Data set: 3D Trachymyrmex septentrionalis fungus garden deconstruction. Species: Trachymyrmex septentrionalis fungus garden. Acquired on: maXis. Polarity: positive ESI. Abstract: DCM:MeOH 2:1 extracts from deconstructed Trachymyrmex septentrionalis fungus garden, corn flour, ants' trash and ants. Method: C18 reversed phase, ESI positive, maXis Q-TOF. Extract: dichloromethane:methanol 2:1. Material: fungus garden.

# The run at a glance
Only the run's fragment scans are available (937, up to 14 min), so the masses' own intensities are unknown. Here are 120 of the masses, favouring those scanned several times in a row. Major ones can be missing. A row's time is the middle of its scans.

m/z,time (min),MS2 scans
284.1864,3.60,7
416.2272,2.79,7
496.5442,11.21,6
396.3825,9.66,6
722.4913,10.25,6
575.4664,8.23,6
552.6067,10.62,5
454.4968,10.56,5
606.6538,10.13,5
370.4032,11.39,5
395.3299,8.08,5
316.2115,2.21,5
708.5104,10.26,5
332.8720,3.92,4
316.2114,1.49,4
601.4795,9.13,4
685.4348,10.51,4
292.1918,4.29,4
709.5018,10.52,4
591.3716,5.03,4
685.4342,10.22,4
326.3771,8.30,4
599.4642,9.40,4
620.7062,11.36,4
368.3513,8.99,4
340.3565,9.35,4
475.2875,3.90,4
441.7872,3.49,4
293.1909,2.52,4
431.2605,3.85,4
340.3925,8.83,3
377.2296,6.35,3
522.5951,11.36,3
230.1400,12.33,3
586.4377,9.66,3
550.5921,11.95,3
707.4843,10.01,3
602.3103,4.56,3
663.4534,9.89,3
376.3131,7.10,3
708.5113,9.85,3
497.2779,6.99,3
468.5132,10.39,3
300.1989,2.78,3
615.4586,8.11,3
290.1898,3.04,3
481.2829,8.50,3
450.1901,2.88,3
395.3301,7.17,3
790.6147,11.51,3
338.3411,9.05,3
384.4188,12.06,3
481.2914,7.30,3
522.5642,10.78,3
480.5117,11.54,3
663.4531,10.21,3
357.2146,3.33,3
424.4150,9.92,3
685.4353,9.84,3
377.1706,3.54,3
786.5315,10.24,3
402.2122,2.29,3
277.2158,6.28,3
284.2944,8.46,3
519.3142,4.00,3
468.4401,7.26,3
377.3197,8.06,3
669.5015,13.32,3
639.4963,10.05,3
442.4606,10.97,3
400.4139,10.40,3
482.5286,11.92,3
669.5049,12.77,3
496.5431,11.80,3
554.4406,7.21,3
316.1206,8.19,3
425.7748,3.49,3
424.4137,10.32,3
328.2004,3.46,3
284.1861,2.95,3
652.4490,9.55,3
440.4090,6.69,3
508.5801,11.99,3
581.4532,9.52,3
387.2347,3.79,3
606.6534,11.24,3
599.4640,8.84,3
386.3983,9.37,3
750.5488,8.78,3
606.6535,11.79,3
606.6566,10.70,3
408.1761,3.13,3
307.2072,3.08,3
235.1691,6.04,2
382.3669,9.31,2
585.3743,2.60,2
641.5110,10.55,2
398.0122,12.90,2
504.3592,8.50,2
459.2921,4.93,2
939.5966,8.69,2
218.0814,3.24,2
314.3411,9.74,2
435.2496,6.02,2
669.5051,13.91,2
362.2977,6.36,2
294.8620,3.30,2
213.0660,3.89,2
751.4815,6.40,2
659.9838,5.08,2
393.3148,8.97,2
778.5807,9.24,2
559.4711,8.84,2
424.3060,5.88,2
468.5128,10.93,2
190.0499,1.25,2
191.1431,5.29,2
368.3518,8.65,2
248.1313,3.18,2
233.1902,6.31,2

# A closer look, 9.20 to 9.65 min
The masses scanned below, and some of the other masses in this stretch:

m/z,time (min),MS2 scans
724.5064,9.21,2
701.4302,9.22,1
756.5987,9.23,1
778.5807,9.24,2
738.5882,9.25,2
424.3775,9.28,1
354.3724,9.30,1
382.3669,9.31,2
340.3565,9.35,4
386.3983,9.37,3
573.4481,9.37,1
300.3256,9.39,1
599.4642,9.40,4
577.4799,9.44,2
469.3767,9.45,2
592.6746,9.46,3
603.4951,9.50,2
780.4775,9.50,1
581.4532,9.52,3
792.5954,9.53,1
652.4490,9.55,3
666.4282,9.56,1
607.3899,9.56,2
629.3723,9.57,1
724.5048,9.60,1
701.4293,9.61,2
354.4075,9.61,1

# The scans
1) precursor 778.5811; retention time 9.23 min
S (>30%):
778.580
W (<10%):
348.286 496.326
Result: Likely the lipid HexCer 37:2;O3 (C43H81NO9, [M+Na]+).
Fragment ions:
  348.286: C20H39NNaO2+
  778.580: C43H81NNaO9+ (precursor)

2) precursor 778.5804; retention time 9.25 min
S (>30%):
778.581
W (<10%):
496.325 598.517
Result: A weak lead: HexCer 37:2;O3, C43H81NO9, [M+Na]+. This scan alone may not settle the call.
Fragment ions:
  496.325: C25H47NNaO7+
  598.517: C37H69NNaO3+
  778.581: C43H81NNaO9+ (precursor)

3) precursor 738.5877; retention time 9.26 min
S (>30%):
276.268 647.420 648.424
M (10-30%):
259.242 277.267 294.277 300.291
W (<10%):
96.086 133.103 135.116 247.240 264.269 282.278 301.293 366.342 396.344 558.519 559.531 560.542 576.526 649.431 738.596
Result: Ion formula C43H80NO8+; adduct and structure open. This scan alone may not settle the call.

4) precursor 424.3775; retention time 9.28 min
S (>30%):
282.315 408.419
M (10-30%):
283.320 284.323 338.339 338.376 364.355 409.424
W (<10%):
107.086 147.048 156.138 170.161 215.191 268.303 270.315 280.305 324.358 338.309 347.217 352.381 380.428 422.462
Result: Ion formula probably C26H50NO3+.

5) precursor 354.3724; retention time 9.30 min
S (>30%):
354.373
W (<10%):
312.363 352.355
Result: Ion formula C23H48NO+; adduct and structure open. This scan alone may not settle the call.

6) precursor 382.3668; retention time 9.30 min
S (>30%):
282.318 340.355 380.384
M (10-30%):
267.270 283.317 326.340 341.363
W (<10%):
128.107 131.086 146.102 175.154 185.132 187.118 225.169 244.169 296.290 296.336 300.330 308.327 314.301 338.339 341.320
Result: Ion formula probably C24H48NO2+.

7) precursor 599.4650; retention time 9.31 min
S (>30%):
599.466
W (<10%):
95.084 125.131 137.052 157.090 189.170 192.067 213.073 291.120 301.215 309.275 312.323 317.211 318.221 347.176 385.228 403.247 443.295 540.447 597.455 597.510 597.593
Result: Ion formula probably C36H64NaO5+. This scan alone may not settle the call.

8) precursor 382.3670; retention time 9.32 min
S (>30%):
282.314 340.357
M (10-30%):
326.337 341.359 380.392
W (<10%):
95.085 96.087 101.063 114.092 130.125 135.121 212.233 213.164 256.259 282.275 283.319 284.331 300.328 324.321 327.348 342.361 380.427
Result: Ion formula C24H48NO2+; adduct and structure open. This scan alone may not settle the call.
Fragment ions:
  340.357: C22H46NO+

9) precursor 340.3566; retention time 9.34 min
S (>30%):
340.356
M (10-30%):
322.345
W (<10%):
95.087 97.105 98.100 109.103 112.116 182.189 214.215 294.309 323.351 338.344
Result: Ion formula C22H46NO+; adduct and structure open. This scan alone may not settle the call.

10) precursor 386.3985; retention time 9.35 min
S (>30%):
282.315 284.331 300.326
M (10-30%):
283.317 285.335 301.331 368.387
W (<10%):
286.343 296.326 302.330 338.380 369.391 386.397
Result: Ion C24H52NO2+, likely [M+H]+ of C24H51NO2; structure open.
Fragment ions:
  282.315: C19H40N+
  284.331: C19H42N+
  300.326: C19H42NO+
  386.397: C24H52NO2+ (precursor)

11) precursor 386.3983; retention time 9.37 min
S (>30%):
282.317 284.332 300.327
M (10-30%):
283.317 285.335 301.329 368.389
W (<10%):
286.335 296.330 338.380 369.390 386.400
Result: Ion C24H52NO2+, likely [M+H]+ of C24H51NO2; structure open.
Fragment ions:
  282.317: C19H40N+
  284.332: C19H42N+
  300.327: C19H42NO+
  338.380: C23H48N+
  368.389: C24H50NO+
  386.400: C24H52NO2+ (precursor)

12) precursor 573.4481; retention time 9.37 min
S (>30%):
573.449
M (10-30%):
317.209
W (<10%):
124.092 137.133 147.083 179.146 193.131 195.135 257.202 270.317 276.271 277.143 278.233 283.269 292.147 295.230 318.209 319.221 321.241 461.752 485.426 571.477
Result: Ion formula probably C34H62NaO5+. This scan alone may not settle the call.
Fragment ions:
  137.133: C10H17+
  317.209: C18H30NaO3+
  573.449: C34H62NaO5+ (precursor)

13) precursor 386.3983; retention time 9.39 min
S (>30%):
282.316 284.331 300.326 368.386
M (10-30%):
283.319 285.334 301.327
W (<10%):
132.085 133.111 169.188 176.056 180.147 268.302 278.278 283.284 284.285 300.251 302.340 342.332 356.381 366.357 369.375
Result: Ion C24H52NO2+, likely [M+H]+ of C24H51NO2; structure open.
Fragment ions:
  282.316: C19H40N+
  284.331: C19H42N+
  300.326: C19H42NO+

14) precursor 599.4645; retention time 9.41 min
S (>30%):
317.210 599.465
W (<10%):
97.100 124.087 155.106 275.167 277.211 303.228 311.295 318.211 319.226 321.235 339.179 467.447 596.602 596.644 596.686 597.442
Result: Ion formula probably C36H64NaO5+.
Fragment ions:
  317.210: C18H30NaO3+
  599.465: C36H64NaO5+ (precursor)

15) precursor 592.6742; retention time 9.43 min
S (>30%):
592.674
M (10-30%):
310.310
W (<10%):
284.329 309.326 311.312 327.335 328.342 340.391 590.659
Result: Ion formula probably C41H86N+.

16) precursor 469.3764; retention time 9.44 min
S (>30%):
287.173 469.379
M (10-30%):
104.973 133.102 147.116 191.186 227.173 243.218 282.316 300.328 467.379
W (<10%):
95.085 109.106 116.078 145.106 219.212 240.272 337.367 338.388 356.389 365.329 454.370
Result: By mass alone: 133.102 C10H13+. No formula scored well. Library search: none.

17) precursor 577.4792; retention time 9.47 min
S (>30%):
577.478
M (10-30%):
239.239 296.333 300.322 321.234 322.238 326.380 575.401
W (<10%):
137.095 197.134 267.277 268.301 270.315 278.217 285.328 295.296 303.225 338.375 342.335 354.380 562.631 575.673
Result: No formula scored well. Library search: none.

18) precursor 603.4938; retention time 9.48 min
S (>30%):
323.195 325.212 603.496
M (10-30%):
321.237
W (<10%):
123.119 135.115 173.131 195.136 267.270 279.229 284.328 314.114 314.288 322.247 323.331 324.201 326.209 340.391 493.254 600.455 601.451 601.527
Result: Ion formula probably C36H68NaO5+.

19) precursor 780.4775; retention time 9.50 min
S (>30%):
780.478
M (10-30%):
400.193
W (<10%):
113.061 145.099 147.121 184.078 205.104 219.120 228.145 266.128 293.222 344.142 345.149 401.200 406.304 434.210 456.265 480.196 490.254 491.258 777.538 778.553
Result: Likely the lipid PS 36:6 (C42H70NO10P, [M+H]+). This scan alone may not settle the call.
Fragment ions:
  113.061: C6H9O2+
  344.142: C19H23NO3P+
  400.193: C26H26NO3+
  434.210: C23H33NO5P+
  491.258: C27H40O6P+
  780.478: C42H71NO10P+ (precursor)

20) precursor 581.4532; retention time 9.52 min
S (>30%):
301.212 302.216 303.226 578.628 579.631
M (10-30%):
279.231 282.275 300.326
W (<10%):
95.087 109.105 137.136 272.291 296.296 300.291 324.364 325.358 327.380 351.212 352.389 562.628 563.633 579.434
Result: Ion formula C36H62NaO4+; adduct and structure open. This scan alone may not settle the call. Much of the strong signal is not assigned to this ion.

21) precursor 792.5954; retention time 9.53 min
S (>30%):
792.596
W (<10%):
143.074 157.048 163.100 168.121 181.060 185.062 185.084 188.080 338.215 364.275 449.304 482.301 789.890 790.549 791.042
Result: Ion formula probably C44H83NNaO9+. This ion alone may not settle the call.

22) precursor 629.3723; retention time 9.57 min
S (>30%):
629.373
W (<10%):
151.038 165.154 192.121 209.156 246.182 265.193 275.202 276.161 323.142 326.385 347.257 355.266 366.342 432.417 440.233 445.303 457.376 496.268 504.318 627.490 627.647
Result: Ion formula probably C38H55NaO4P+. This ion alone may not settle the call.

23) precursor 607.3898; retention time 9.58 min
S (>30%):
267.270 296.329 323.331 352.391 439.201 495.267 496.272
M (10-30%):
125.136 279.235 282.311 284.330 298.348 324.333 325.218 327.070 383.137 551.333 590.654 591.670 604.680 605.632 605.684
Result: Ion formula probably C38H56O4P+. This scan alone may not settle the call.

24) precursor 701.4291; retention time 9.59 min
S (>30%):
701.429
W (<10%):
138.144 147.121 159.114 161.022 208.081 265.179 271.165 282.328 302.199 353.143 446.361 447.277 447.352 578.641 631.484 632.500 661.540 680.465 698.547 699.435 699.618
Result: Ion formula probably C42H63NaO5P+. This ion alone may not settle the call.

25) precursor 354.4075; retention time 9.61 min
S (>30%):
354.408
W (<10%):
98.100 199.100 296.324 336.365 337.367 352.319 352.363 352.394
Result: Ion formula probably C24H52N+. This scan alone may not settle the call.

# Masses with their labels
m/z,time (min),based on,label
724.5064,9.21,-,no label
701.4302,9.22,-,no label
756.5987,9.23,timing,probably [M+H]+ of the molecule that gives 778.5807 (likely HexCer 37:2;O3)
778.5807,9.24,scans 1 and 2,"likely HexCer 37:2;O3, C43H81NO9 [M+Na]+"
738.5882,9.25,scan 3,probably C43H80NO8+
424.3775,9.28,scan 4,tentatively C26H50NO3+
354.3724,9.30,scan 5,probably C23H48NO+
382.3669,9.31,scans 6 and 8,tentatively C24H48NO2+
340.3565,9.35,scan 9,probably C22H46NO+
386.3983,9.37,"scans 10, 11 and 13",probably C24H51NO2 [M+H]+
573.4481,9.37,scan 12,tentatively C34H62NaO5+
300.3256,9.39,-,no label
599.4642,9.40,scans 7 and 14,tentatively C36H64NaO5+
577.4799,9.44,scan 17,no label
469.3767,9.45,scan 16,no label
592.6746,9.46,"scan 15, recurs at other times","tentatively C41H86N+ (perhaps background, or a peak's tail)"
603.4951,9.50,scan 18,tentatively C36H68NaO5+
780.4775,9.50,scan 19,"likely PS 36:6, C42H70NO10P [M+H]+"
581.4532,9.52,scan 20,probably C36H62NaO4+ (the spectrum may be mixed)
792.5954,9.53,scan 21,tentatively C44H83NNaO9+
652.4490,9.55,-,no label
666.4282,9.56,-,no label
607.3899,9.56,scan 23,tentatively C38H56O4P+
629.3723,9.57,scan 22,tentatively C38H55NaO4P+
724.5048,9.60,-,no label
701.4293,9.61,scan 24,tentatively C42H63NaO5P+
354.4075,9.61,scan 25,tentatively C24H52N+

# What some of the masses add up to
- At 9.24 min, 2 masses probably come from one molecule, likely HexCer 37:2;O3 (C43H81NO9): 778.5807 [M+Na]+ and 756.5987 [M+H]+.